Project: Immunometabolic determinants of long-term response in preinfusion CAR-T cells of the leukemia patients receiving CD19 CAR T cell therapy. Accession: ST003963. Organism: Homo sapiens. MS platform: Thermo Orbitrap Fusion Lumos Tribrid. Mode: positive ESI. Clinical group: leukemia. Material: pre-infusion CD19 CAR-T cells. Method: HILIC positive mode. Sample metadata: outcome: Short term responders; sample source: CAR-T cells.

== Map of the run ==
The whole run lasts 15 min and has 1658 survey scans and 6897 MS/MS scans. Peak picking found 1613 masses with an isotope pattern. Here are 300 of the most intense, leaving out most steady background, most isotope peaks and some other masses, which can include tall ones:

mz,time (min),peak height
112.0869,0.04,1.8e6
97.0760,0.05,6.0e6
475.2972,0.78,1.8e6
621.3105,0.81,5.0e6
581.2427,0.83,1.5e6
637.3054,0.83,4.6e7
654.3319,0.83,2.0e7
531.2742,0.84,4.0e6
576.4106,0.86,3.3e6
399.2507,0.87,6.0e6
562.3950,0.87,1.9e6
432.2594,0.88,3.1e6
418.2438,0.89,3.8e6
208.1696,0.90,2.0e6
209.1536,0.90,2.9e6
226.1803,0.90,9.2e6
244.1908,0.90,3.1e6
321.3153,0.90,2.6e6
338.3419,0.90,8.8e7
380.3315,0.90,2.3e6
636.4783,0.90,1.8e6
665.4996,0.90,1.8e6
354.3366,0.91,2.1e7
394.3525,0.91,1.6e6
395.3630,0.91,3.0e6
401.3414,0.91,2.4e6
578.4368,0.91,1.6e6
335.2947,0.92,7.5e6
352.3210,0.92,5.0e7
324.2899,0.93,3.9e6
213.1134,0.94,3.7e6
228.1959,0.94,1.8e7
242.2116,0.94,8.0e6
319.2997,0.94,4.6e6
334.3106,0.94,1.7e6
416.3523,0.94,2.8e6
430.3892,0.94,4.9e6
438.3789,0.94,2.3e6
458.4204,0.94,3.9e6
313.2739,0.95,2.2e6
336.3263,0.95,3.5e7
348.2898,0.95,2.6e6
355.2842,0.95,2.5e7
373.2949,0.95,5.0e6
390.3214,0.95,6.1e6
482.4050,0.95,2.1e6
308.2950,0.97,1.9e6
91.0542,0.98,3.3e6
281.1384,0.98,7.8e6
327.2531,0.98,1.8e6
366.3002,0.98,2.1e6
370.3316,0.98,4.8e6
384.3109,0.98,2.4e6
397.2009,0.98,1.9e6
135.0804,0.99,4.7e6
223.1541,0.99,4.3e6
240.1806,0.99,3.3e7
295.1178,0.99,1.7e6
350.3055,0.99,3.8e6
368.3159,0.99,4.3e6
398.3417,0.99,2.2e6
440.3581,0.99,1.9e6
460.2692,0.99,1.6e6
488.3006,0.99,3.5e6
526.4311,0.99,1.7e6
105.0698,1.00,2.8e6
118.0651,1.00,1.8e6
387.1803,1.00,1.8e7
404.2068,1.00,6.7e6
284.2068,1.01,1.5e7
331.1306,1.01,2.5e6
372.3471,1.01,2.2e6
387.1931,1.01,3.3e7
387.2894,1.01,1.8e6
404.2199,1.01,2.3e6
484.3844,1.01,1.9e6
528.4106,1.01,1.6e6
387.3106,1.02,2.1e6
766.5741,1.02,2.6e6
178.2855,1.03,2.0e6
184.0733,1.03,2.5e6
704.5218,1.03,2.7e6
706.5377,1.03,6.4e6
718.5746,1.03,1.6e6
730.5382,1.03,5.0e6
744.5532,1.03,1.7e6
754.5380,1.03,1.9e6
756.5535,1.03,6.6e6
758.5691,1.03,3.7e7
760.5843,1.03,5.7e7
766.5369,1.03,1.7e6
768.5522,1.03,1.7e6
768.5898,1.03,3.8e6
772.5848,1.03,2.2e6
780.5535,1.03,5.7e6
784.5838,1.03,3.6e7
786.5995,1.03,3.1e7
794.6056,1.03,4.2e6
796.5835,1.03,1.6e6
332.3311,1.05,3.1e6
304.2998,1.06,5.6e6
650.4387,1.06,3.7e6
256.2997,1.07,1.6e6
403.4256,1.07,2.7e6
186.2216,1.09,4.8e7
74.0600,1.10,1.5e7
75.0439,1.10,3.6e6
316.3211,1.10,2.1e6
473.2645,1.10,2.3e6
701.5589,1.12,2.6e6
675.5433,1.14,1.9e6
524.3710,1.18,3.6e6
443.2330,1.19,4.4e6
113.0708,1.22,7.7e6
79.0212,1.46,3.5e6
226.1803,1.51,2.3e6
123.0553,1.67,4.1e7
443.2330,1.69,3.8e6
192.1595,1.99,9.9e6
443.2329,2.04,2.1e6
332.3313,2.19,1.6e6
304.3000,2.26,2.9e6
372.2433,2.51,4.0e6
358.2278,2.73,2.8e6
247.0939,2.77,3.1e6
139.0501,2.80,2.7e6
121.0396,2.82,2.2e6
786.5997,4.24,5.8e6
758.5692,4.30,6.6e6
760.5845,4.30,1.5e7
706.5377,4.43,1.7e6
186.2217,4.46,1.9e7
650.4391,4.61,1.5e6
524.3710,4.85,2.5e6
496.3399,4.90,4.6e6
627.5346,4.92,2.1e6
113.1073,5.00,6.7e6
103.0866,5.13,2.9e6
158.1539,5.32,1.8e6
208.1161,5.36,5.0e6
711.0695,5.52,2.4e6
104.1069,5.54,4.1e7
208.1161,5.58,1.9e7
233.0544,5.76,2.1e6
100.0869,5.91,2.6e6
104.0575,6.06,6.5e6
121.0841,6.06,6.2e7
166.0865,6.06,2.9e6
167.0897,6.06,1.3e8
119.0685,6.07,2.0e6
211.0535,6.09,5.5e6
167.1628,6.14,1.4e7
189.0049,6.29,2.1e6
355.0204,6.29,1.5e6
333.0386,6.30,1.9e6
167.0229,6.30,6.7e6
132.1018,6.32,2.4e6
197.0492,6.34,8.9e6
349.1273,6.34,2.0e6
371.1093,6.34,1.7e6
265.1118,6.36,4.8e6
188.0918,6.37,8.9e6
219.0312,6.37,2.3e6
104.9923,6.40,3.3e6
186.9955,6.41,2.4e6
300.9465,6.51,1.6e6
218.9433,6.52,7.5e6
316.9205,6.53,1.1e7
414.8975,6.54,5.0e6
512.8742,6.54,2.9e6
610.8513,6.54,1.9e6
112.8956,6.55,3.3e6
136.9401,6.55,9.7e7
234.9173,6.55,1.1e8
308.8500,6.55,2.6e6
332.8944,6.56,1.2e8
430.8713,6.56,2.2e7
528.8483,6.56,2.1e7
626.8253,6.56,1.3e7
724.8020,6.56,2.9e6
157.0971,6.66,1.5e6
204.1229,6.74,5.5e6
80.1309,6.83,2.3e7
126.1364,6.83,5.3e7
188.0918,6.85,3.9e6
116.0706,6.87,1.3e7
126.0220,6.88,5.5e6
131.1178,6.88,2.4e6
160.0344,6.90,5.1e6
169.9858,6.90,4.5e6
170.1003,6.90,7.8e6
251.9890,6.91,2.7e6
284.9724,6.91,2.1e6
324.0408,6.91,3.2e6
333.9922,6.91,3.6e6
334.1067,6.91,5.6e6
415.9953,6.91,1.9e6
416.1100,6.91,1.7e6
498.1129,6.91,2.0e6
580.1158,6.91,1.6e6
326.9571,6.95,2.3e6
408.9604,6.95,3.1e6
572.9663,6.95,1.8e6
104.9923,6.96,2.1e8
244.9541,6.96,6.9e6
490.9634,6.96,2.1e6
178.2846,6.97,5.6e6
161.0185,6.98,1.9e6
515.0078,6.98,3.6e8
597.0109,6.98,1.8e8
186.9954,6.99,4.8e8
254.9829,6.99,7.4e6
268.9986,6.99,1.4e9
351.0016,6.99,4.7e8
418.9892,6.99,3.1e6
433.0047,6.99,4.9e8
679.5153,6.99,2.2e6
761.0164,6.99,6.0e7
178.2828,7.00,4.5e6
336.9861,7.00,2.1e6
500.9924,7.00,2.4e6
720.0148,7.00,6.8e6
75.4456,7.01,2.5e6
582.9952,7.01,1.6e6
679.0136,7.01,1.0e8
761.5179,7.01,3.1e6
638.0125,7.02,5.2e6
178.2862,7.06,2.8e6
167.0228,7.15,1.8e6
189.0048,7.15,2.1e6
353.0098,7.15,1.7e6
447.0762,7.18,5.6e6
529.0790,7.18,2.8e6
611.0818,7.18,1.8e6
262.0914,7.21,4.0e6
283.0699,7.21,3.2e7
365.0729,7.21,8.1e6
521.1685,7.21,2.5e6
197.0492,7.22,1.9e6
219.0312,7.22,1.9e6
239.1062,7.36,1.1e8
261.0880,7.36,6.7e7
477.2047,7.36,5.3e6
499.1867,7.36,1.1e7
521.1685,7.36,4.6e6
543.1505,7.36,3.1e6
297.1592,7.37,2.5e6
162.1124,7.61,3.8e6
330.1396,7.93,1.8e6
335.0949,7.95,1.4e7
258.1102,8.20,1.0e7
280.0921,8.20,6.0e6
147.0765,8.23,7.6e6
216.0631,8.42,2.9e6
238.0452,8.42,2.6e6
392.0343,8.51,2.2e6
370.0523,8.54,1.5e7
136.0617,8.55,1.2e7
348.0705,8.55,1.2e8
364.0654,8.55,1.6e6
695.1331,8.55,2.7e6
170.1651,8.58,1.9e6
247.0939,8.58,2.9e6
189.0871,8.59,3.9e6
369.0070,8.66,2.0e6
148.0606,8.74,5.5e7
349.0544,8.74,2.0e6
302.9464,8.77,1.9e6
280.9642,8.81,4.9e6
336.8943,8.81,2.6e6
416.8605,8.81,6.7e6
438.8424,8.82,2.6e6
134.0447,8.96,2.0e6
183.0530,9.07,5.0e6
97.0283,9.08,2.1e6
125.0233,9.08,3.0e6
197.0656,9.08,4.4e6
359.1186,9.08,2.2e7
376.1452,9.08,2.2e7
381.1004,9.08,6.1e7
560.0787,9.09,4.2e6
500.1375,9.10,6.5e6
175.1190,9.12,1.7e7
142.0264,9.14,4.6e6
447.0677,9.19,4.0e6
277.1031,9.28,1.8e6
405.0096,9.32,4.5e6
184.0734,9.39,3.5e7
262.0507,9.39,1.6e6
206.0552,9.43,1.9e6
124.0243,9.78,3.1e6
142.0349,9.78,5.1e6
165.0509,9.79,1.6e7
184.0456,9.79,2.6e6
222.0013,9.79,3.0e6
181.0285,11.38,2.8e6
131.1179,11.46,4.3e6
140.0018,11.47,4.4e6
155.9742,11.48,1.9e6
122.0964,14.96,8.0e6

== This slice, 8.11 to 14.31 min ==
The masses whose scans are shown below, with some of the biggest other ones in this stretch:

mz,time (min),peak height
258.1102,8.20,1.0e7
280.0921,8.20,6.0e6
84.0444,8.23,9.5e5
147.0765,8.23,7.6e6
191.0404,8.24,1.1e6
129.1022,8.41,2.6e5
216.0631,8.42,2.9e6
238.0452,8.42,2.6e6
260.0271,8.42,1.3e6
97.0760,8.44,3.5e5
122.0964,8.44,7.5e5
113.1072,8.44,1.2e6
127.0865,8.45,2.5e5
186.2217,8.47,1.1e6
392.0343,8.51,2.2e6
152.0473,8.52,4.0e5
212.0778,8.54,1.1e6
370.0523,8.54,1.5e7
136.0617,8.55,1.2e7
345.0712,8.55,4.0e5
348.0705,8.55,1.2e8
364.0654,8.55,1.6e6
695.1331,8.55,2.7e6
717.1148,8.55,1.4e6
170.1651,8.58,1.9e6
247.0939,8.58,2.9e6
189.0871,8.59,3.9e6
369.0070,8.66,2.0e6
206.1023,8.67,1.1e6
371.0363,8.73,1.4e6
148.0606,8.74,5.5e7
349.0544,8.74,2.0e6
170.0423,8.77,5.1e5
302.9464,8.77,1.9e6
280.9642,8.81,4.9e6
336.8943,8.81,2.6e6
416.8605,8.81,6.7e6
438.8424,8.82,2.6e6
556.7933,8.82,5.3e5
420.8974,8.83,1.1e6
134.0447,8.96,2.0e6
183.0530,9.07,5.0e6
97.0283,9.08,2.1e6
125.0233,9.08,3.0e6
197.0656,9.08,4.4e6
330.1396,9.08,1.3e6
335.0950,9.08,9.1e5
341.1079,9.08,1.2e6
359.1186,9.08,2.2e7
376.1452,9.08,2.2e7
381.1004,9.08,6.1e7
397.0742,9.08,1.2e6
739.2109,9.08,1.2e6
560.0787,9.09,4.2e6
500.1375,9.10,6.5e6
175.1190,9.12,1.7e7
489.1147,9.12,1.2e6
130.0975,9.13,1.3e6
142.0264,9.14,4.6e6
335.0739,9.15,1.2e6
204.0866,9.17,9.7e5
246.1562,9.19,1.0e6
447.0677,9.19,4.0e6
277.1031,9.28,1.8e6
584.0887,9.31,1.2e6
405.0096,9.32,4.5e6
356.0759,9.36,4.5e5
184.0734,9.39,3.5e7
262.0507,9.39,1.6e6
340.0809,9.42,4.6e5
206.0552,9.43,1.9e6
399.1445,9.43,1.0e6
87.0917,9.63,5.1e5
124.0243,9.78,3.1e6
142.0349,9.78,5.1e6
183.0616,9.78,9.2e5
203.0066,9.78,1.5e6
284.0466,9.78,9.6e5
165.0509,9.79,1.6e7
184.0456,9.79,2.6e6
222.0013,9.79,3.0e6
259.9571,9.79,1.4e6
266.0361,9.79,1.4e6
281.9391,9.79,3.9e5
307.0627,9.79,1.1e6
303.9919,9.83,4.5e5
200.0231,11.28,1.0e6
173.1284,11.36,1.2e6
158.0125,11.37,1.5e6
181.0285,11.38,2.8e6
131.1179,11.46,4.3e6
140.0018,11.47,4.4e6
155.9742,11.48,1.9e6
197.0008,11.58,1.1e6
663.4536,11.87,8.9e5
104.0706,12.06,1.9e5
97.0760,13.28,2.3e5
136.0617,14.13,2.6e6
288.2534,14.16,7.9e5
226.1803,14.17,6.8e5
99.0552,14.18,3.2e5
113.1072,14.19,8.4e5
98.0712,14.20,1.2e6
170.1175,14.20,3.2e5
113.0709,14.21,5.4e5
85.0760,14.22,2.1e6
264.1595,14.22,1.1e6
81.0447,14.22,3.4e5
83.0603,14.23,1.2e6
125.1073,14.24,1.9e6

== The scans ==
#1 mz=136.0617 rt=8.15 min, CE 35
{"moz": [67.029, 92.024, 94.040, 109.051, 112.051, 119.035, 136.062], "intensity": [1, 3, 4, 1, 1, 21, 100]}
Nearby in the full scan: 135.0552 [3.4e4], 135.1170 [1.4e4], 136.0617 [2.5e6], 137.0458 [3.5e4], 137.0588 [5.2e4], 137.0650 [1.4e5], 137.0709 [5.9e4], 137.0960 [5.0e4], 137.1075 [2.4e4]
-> [M+H]+, C5H5N5, Nc1ncnc2[nH]cnc12, Adenine [level 2]

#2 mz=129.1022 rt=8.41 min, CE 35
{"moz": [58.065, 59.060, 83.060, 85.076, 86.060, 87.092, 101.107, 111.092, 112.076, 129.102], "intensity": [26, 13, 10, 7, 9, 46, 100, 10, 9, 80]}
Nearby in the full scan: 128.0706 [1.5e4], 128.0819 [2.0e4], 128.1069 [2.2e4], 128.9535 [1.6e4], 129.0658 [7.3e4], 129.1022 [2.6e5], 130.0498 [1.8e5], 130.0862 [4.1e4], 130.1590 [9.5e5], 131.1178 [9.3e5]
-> Ion C6H13N2O+, likely [M+H]+ of C6H12N2O; structure open.
Ranked candidates for C6H12N2O [M+H]+:
  4-methylpiperazine-1-carbaldehyde, CN1CCN(C=O)CC1 (0.35)
  1-Acetylpiperazine, CC(=O)N1CCNCC1 (0.04)
  other (0.61)

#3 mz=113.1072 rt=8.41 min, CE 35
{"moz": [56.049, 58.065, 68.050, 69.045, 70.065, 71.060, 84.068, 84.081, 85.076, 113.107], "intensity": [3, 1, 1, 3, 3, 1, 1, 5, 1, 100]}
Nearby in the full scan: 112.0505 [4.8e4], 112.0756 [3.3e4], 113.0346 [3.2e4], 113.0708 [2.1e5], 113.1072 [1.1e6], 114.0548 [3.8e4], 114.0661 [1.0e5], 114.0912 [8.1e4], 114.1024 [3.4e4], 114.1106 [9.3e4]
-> Level 3: C6H12N2 | [M+H]+ | 1,4-Diazabicyclo[2.2.2]octane or isomer | C1CN2CCN1CC2

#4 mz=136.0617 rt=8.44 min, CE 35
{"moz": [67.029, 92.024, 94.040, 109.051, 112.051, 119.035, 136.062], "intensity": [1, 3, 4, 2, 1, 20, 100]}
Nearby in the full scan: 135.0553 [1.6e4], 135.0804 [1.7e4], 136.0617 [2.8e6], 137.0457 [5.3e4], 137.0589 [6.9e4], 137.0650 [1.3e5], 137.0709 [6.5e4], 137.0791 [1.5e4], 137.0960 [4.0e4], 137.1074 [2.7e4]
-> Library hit: Adenine; C5H5N5; [M+H]+; Nc1ncnc2[nH]cnc12.

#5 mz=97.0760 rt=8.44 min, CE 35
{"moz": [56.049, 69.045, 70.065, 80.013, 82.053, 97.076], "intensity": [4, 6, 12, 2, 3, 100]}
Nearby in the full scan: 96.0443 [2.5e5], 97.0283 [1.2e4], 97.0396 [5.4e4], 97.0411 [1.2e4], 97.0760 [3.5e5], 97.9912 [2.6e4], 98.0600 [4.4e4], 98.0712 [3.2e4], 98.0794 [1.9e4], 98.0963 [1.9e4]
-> Ion formula C5H9N2+; adduct and structure open.

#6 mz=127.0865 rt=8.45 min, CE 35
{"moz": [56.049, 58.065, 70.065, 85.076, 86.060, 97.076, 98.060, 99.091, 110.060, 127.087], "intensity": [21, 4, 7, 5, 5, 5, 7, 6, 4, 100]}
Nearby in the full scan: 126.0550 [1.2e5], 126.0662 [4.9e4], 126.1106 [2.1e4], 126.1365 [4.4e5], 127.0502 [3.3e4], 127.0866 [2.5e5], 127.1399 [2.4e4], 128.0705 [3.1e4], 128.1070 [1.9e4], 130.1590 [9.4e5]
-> Ion formula C6H11N2O+; adduct and structure open.

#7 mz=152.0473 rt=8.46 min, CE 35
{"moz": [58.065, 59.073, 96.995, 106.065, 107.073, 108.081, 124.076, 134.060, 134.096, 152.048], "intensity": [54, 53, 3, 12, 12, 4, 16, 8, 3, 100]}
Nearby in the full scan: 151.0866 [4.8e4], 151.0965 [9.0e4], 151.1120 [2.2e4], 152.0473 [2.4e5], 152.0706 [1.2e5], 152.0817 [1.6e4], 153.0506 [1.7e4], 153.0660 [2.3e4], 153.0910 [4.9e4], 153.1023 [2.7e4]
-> Ion formula C6H11KNO+; adduct and structure open. This ion alone may not settle the call.

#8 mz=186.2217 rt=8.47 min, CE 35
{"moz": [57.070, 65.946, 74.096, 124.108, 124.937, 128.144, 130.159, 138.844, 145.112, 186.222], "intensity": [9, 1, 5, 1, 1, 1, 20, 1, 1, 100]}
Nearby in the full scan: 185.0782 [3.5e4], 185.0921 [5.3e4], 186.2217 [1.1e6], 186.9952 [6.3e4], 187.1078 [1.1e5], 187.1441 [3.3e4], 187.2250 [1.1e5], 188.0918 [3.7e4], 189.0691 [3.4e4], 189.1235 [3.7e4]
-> Ion formula C12H28N+; adduct and structure open.

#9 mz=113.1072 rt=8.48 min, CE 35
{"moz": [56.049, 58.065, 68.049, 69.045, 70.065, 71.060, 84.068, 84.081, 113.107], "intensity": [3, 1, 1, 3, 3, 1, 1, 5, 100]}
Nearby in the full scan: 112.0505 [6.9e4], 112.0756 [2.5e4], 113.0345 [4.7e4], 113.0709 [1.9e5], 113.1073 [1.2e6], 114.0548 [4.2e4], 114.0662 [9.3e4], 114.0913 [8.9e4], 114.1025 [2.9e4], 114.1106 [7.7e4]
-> Level 2: 1,4-Diazabicyclo[2.2.2]octane | C6H12N2 | [M+H]+ | C1CN2CCN1CC2

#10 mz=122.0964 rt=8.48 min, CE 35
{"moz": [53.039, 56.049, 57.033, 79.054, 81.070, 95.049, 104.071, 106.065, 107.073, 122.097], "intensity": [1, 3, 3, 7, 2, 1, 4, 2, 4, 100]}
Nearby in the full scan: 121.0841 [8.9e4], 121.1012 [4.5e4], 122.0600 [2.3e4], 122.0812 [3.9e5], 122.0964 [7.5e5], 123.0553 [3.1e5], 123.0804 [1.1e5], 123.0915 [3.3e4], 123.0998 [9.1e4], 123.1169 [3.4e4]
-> Ion C8H12N+, likely [M+H]+ of C8H11N; structure open.
Ranked candidates for C8H11N [M+H]+:
  2,4,6-Trimethylpyridine, Cc1cc(C)nc(C)c1 (0.41)
  2,3,6-trimethylpyridine, Cc1ccc(C)c(C)n1 (0.06)
  other (0.53)

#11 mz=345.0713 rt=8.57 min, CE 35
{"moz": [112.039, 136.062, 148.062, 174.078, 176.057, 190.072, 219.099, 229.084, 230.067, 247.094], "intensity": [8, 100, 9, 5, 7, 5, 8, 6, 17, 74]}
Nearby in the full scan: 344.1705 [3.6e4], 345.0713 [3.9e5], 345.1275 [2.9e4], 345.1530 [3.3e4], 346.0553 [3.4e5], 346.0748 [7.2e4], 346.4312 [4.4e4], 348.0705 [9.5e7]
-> Neutral losses: H3PO4 to 247.094. By mass alone: 174.078 C8H8N5+, 148.062 C6H6N5+, 136.062 C5H6N5+, 112.039 C5H6NO2+. Possible markers: 136.062 (protonated adenine).

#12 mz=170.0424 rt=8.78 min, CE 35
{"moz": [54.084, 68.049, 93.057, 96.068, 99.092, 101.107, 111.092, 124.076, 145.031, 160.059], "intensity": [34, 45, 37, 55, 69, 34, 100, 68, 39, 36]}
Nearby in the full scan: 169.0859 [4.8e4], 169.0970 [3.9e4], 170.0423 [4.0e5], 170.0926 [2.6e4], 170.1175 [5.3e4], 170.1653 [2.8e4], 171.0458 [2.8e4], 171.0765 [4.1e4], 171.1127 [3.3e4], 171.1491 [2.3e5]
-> Ion formula C5H9NNaO4+; adduct and structure open. This ion alone may not settle the call. Much of the strong signal is not assigned to this ion.

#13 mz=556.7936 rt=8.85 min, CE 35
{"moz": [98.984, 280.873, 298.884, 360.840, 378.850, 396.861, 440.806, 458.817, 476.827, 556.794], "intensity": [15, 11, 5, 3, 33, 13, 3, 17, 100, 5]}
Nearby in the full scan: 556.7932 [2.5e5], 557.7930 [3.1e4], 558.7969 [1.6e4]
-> Likely inorganic or metal-containing ion.

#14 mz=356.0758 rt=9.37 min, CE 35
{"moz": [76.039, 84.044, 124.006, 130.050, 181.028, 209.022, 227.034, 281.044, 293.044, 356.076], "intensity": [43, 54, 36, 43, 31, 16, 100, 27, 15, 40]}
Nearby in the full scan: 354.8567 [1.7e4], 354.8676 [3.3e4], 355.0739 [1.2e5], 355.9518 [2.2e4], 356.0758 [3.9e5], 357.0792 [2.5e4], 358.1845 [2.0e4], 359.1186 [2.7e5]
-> Likely Glutathionesulfonic acid, NC(CCC(=O)NC(CS(=O)(=O)O)C(=O)NCC(=O)O)C(=O)O or a close isomer (C10H17N3O9S, [M+H]+).

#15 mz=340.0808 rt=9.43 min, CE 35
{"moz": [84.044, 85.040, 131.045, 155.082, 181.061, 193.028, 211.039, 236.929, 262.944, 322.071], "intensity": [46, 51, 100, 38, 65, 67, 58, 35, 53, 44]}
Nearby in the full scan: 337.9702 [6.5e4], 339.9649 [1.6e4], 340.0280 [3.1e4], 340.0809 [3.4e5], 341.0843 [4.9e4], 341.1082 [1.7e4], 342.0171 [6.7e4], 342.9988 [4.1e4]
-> Likely NC(CCC(=O)NC(CS(=O)O)C(=O)NCC(=O)O)C(=O)O or a close isomer (C10H17N3O8S, [M+H]+). Likely class: Carboxylic acids and derivatives.

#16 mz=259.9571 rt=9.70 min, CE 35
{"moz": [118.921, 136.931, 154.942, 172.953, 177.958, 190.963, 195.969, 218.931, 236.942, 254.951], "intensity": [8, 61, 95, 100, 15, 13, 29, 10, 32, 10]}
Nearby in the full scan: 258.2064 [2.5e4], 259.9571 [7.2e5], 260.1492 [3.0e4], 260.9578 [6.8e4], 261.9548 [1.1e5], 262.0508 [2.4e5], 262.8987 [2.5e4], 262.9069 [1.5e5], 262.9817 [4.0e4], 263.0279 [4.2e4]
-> Likely inorganic or metal-containing ion.

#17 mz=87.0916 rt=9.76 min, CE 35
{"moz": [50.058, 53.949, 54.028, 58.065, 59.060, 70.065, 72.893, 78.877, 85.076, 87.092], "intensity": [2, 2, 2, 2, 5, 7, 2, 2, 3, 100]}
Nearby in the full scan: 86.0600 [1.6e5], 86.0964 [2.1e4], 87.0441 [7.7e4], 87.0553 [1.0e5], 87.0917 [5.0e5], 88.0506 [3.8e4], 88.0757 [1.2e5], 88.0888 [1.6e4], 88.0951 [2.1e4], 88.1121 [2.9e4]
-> Ion C4H11N2+, likely [M+H]+ of C4H10N2; structure open. A better scan would help confirm this.
Ranked candidates:
  2-methylcyclopropane-1,1-diamine, CC1CC1(N)N as [M+H]+ (0.37)
  (3-methylaziridin-2-yl)methanamine, CC1NC1CN as [M+H]+ (0.05)
  1-methylazetidin-1-ium-1-amine, C[N+]1(N)CCC1 as [M]+ (0.05)
  other (0.53)

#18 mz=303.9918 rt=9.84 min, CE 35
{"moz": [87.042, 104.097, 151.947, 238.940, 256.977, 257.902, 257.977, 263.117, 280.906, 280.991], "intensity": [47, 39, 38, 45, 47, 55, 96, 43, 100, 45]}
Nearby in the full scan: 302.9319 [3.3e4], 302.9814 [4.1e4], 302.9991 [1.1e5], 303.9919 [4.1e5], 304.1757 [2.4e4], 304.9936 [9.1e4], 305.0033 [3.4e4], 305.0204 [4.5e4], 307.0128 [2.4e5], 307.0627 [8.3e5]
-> Likely inorganic or metal-containing ion.

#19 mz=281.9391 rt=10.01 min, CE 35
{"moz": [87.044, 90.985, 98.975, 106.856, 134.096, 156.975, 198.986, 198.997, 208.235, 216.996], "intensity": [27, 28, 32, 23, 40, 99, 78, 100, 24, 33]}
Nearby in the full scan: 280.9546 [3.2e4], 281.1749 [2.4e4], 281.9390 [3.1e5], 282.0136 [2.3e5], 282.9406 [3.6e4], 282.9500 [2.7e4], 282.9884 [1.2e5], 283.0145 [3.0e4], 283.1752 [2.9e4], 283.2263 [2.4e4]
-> No confident match or formula.

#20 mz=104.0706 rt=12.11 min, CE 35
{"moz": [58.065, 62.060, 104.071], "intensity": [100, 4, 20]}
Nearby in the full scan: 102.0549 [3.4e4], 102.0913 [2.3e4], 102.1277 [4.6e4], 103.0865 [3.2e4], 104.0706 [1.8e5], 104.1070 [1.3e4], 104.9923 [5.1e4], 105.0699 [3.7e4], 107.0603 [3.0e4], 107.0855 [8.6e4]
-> Ion C4H10NO2+, likely [M+H]+ of C4H9NO2; structure open. A better scan would help confirm this.
Ranked candidates for C4H9NO2 [M+H]+:
  Dimethylglycine, CN(C)CC(=O)O (0.25)
  N-Ethylglycine, CCNCC(=O)O (0.06)
  2-aminobutyric acid, CCC(N)C(=O)O (0.04)
  other (0.65)

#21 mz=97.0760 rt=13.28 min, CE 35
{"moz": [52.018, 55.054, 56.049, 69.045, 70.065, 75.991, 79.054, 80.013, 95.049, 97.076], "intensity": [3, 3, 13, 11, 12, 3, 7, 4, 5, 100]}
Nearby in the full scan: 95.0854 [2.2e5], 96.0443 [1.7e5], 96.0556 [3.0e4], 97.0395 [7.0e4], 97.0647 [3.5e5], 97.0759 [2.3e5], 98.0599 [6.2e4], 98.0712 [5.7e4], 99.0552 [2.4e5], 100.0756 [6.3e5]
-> Ion formula C5H9N2+; adduct and structure open.

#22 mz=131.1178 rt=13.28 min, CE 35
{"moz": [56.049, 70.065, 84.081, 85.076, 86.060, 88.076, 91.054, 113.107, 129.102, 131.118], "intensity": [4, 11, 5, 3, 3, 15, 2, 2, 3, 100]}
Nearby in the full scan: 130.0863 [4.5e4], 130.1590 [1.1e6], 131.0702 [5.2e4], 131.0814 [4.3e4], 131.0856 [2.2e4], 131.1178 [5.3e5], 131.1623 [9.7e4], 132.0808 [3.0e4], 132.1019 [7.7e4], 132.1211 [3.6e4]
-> Tentative: 1-Piperazineethanol (C6H14N2O, [M+H]+), OCCN1CCNCC1, or a close isomer.

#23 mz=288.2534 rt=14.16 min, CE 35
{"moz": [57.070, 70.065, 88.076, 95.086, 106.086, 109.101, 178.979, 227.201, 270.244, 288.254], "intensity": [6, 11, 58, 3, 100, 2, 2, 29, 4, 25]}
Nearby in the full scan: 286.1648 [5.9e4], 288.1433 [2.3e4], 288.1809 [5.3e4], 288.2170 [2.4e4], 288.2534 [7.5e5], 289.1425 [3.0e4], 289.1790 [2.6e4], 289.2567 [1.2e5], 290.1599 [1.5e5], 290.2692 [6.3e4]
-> [M+H]+, C16H33NO3, C(CO)N(CCO)C(=O)CCCCCCCCCCC, Lauryl diethanolamide [level 2] Chain isomers are possible.

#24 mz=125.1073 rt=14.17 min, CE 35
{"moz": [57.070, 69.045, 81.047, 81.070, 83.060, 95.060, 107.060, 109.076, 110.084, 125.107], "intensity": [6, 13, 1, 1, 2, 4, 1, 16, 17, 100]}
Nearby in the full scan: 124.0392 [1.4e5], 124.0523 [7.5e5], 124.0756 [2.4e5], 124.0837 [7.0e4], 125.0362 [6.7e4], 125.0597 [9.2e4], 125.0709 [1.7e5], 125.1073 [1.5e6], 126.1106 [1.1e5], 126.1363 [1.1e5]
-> Ion formula C7H13N2+; adduct and structure open.

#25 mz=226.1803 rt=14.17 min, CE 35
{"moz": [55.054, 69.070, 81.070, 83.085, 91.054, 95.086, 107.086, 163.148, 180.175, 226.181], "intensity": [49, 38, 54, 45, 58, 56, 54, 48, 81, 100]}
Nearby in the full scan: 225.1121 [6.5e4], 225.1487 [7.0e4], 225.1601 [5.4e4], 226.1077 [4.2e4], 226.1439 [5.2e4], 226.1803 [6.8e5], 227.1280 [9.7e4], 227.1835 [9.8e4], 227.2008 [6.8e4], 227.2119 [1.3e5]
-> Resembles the [M+H-H2O]+ spectrum of FA 13:1;O2 (m/z 227.1642); the precursor differs by +HN -O. That gives C13H24NO2+. Treat the relationship as a lead only.

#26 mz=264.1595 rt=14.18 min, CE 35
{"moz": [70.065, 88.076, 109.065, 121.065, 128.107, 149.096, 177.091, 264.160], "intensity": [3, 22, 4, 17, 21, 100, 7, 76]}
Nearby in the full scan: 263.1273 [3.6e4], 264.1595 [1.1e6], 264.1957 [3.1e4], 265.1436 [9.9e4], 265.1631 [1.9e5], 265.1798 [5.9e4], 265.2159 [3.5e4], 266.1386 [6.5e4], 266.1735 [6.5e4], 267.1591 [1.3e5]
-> Ion formula C15H22NO3+; adduct and structure open.

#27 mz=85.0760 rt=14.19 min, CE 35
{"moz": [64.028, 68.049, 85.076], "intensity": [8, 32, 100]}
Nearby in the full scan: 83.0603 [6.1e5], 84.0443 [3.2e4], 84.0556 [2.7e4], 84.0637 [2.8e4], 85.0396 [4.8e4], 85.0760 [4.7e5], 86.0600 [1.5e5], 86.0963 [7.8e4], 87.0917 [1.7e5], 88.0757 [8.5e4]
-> Ion formula C4H9N2+; adduct and structure open. Possibly formed in the source.

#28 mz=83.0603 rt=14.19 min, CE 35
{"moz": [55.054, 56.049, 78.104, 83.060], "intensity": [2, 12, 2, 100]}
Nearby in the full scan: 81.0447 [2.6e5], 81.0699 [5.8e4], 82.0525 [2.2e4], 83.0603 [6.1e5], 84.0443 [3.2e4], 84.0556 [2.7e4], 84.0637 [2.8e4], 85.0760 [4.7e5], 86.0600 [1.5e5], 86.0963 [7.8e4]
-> Ion formula C4H7N2+; adduct and structure open. Possibly formed in the source.

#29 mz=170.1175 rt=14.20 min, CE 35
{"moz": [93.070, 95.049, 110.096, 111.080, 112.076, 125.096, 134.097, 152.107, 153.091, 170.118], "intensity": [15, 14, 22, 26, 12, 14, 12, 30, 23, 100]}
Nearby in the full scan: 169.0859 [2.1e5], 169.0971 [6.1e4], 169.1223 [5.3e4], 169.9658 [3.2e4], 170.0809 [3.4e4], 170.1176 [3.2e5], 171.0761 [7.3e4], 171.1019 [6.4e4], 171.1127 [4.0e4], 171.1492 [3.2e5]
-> Ion formula C9H16NO2+; adduct and structure open.

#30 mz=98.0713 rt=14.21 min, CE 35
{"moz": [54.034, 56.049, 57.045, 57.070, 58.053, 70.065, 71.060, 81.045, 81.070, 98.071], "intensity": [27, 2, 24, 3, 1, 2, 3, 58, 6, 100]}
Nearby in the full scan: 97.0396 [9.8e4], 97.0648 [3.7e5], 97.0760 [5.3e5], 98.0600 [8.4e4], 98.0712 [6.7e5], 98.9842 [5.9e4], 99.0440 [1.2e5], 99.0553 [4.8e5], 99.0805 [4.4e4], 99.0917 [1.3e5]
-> Ion formula C4H8N3+; adduct and structure open.

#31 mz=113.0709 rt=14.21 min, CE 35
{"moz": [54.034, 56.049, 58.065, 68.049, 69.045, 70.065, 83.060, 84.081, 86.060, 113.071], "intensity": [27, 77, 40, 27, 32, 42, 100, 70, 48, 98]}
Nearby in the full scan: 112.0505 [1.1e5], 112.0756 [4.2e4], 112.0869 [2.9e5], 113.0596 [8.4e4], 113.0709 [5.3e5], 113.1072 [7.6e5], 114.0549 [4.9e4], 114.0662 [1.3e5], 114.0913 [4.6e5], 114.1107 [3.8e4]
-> Ion formula C5H9N2O+; adduct and structure open.
Ranked candidates for C5H8N2O [M+H]+:
  morpholine-4-carbonitrile, N#CN1CCOCC1 (0.05)
  OCCn1ccnc1 (0.05)
  other (0.90)

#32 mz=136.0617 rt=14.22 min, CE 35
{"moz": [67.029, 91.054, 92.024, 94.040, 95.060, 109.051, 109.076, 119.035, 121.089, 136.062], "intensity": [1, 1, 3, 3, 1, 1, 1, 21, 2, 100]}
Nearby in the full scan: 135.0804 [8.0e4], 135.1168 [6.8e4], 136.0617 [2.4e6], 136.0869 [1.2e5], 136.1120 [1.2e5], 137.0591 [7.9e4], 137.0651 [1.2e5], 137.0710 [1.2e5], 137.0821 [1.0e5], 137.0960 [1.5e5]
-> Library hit: Adenine; C5H5N5; [M+H]+; c1(N)ncnc2[nH]cnc12.

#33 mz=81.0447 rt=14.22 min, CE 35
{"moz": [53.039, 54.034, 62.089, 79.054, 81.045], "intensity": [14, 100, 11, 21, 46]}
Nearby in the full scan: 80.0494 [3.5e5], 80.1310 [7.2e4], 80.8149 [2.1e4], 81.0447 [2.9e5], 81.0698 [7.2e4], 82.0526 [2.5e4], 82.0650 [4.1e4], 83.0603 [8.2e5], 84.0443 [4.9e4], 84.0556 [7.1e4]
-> Ion C4H5N2+, likely [M+H]+ of C4H4N2; structure open.
Ranked candidates for C4H4N2 [M+H]+:
  Pyridazine, c1ccnnc1 (0.42)
  Pyrimidine, c1cncnc1 (0.09)
  Pyrazine, c1cnccn1 (0.07)
  other (0.42)

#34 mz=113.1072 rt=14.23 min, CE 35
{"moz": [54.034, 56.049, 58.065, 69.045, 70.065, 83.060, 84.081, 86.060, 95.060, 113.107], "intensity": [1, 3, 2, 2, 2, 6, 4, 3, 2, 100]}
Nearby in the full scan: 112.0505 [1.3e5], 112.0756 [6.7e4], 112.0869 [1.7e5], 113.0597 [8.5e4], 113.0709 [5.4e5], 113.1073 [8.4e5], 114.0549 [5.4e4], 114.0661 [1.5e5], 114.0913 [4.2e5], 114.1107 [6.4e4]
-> Ion formula C6H13N2+; adduct and structure open.

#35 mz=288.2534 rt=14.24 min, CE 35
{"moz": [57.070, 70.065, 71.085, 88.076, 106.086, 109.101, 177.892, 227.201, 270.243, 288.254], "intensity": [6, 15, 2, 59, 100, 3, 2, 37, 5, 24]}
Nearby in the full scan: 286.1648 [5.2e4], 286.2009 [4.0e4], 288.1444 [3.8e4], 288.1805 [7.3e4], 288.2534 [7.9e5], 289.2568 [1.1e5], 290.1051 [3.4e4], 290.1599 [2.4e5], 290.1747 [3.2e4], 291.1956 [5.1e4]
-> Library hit: Lauryl diethanolamide; C16H33NO3; [M+H]+; CCCCCCCCCCCC(=O)N(CCO)CCO. Chain, branch and double-bond positions are not determined.

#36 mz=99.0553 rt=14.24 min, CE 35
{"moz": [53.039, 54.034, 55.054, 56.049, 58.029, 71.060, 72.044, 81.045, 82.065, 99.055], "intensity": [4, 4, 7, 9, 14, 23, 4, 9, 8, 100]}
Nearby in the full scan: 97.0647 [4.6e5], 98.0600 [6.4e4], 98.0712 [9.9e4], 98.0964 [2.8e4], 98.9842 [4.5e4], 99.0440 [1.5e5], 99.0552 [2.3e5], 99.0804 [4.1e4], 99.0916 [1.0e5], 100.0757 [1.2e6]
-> Ion formula C4H7N2O+; adduct and structure open.

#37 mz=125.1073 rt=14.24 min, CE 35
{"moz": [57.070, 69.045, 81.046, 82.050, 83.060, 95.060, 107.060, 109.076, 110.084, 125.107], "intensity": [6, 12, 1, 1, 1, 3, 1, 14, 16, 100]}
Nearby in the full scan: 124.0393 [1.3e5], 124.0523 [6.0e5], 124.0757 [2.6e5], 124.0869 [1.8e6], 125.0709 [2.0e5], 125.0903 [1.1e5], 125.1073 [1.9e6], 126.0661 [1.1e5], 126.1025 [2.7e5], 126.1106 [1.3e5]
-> Ion formula C7H13N2+; adduct and structure open.

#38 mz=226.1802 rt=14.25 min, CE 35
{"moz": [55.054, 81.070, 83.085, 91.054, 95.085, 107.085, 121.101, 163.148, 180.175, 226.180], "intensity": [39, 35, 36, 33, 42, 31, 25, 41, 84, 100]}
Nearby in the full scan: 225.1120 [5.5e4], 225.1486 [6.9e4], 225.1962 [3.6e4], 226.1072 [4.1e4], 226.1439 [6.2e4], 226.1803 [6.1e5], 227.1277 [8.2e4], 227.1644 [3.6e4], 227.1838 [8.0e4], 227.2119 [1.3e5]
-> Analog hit: FA 13:1;O2 | [M+H-H2O]+ | delta -0.9840 | +HN -O. Ion formula C13H24NO2+. The scaffold is a hypothesis.

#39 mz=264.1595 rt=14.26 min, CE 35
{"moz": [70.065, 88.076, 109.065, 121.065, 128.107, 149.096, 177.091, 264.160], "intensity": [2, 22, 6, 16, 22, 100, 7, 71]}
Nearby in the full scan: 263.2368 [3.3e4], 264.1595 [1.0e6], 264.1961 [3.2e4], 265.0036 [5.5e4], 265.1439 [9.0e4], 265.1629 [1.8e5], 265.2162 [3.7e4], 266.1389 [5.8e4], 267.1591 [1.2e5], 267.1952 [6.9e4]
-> Ion formula C15H22NO3+; adduct and structure open. Likely class: Organooxygen compounds.

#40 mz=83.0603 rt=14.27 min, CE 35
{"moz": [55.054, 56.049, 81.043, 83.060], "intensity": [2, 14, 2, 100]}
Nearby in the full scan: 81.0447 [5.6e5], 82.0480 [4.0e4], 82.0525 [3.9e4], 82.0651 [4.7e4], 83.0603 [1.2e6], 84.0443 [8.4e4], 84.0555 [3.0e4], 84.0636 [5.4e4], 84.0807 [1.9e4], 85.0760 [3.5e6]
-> Ion formula C4H7N2+; adduct and structure open. Possibly formed in the source.

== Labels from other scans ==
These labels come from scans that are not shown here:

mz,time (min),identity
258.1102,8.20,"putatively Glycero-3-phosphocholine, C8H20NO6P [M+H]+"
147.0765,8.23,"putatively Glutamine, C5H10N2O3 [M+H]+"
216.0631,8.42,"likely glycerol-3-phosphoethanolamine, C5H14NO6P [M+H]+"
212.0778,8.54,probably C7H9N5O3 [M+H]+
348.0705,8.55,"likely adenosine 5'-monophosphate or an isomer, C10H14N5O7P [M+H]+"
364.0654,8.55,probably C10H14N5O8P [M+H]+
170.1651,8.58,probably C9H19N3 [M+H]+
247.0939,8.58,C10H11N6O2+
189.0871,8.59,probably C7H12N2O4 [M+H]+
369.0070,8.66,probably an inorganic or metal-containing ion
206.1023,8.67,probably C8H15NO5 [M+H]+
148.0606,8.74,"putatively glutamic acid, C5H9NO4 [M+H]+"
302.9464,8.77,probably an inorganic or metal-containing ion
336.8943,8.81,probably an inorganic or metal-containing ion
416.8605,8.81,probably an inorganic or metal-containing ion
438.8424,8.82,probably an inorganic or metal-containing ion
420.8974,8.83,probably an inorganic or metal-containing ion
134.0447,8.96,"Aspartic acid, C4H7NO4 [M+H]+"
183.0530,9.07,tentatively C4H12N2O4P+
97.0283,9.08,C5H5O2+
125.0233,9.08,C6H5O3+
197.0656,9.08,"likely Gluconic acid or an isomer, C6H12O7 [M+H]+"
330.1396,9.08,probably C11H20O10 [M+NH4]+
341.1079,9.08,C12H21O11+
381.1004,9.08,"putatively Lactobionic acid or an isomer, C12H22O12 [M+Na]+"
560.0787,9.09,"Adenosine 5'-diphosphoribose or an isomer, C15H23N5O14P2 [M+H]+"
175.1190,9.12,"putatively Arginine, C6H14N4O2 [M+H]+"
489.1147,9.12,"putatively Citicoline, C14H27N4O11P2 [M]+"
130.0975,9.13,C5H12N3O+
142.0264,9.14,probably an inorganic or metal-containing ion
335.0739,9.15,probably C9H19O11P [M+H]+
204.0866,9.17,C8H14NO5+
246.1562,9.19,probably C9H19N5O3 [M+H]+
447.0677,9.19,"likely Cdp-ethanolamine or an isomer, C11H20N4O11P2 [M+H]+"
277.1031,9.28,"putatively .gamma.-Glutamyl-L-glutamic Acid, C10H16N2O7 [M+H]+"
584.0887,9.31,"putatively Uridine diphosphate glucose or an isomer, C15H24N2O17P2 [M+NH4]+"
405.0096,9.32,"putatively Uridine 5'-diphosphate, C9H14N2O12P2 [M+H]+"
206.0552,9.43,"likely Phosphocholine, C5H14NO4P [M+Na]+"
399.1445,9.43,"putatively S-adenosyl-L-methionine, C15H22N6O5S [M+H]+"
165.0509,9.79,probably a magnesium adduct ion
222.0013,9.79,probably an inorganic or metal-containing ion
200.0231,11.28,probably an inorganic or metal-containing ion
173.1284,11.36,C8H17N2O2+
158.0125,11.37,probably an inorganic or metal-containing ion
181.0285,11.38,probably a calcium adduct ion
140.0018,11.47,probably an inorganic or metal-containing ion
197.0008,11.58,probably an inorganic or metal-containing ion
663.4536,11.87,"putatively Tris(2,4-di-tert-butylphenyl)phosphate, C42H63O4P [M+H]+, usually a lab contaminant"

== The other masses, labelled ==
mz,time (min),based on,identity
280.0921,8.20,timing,probably [M+Na]+ of the molecule that gives 258.1102 (putatively Glycero-3-phosphocholine)
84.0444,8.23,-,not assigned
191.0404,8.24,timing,probably [M+2Na-H]+ of the molecule that gives 147.0765 (putatively Glutamine)
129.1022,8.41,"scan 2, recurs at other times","probably C6H12N2O [M+H]+ (perhaps background, or a peak's tail)"
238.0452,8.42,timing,probably [M+Na]+ of the molecule that gives 216.0631 (likely glycerol-3-phosphoethanolamine)
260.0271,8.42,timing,probably [M+2Na-H]+ of the molecule that gives 216.0631 (likely glycerol-3-phosphoethanolamine)
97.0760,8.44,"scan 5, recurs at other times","C5H9N2+ (perhaps background, or a peak's tail)"
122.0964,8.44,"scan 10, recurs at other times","probably C8H11N [M+H]+ (perhaps background, or a peak's tail)"
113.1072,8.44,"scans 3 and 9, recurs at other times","putatively 1,4-Diazabicyclo[2.2.2]octane, C6H12N2 [M+H]+, usually a lab contaminant (perhaps background, or a peak's tail)"
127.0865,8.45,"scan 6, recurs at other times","C6H11N2O+ (perhaps background, or a peak's tail)"
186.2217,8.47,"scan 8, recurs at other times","C12H28N+ (perhaps background, or a peak's tail)"
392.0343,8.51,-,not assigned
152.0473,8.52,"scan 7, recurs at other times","probably C6H11KNO+ (perhaps background, or a peak's tail)"
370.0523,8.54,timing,probably [M+Na]+ of the molecule that gives 348.0705 (likely adenosine 5'-monophosphate or an isomer)
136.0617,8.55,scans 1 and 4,"putatively Adenine, C5H5N5 [M+H]+"
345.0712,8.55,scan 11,not assigned
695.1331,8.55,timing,probably [2M+H]+ of the molecule that gives 348.0705 (likely adenosine 5'-monophosphate or an isomer)
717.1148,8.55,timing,probably [2M+Na]+ of the molecule that gives 348.0705 (likely adenosine 5'-monophosphate or an isomer)
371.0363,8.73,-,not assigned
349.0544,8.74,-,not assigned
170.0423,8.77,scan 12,probably C5H9NNaO4+ (the spectrum may be mixed)
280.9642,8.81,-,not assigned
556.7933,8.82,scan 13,probably an inorganic or metal-containing ion
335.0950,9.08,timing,probably [M+Na]+ of the molecule that gives 330.1396 (C11H20O10)
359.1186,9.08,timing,probably [M+H]+ of the molecule that gives 381.1004 (putatively Lactobionic acid or an isomer)
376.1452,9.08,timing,probably [M+NH4]+ of the molecule that gives 381.1004 (putatively Lactobionic acid or an isomer)
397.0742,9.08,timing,probably [M+K]+ of the molecule that gives 381.1004 (putatively Lactobionic acid or an isomer)
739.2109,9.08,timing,probably [2M+Na]+ of the molecule that gives 381.1004 (putatively Lactobionic acid or an isomer)
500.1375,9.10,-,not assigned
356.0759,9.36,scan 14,"likely Glutathionesulfonic acid or an isomer, C10H17N3O9S [M+H]+"
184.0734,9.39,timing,probably [M+H]+ of the molecule that gives 206.0552 (likely Phosphocholine)
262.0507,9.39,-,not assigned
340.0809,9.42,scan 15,"likely NC(CCC(=O)NC(CS(=O)O)C(=O)NCC(=O)O)C(=O)O or an isomer, C10H17N3O8S [M+H]+"
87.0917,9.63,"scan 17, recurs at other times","probably C4H10N2 [M+H]+ (perhaps background, or a peak's tail)"
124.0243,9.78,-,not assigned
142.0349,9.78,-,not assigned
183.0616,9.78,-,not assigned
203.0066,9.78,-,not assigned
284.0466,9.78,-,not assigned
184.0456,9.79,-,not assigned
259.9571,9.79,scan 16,probably an inorganic or metal-containing ion
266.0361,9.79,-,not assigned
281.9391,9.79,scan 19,not assigned
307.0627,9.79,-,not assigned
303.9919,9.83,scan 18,probably an inorganic or metal-containing ion
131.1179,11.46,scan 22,"tentatively 1-Piperazineethanol or an isomer, C6H14N2O [M+H]+, usually a lab contaminant"
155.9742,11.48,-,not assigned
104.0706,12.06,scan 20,probably C4H9NO2 [M+H]+
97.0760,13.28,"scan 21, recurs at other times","C5H9N2+ (perhaps background, or a peak's tail)"
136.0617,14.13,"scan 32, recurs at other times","putatively Adenine, C5H5N5 [M+H]+ (perhaps background, or a peak's tail)"
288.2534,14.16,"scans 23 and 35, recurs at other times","putatively Lauryl diethanolamide or an isomer, C16H33NO3 [M+H]+, usually a lab contaminant (perhaps background, or a peak's tail)"
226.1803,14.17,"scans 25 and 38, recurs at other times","C13H24NO2+ (perhaps background, or a peak's tail)"
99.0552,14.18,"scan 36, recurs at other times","C4H7N2O+ (perhaps background, or a peak's tail)"
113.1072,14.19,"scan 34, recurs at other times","C6H13N2+ (perhaps background, or a peak's tail)"
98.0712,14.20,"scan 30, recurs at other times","C4H8N3+ (perhaps background, or a peak's tail)"
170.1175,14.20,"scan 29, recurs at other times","C9H16NO2+ (perhaps background, or a peak's tail)"
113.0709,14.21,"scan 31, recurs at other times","C5H9N2O+ (perhaps background, or a peak's tail)"
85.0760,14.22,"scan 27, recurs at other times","C4H9N2+ (perhaps background, or a peak's tail)"
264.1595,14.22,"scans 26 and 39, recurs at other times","C15H22NO3+ (perhaps background, or a peak's tail)"
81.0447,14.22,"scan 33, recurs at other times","probably C4H4N2 [M+H]+ (perhaps background, or a peak's tail)"
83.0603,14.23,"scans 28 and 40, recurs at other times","C4H7N2+ (perhaps background, or a peak's tail)"
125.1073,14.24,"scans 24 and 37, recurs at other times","C7H13N2+ (perhaps background, or a peak's tail)"

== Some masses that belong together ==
- At 8.20 min, 2 masses probably come from one molecule, putatively Glycero-3-phosphocholine (C8H20NO6P): 258.1102 [M+H]+ and 280.0921 [M+Na]+.
- At 8.23 min, 2 masses probably come from one molecule, putatively Glutamine (C5H10N2O3): 147.0765 [M+H]+ and 191.0404 [M+2Na-H]+.
- At 8.42 min, 3 masses probably come from one molecule, likely glycerol-3-phosphoethanolamine (C5H14NO6P): 216.0631 [M+H]+, 238.0452 [M+Na]+ and 260.0271 [M+2Na-H]+.
- At 8.55 min, 4 masses probably come from one molecule, likely adenosine 5'-monophosphate or an isomer (C10H14N5O7P): 348.0705 [M+H]+, 370.0523 [M+Na]+, 695.1331 [2M+H]+ and 717.1148 [2M+Na]+.
- At 9.08 min, 5 masses probably come from one molecule, putatively Lactobionic acid or an isomer (C12H22O12): 381.1004 [M+Na]+, 359.1186 [M+H]+, 376.1452 [M+NH4]+, 397.0742 [M+K]+ and 739.2109 [2M+Na]+.
- At 9.08 min, 2 masses probably come from one molecule, C11H20O10: 330.1396 [M+NH4]+ and 335.0950 [M+Na]+.
- At 9.43 min, 2 masses probably come from one molecule, likely Phosphocholine (C5H14NO4P): 206.0552 [M+Na]+ and 184.0734 [M+H]+.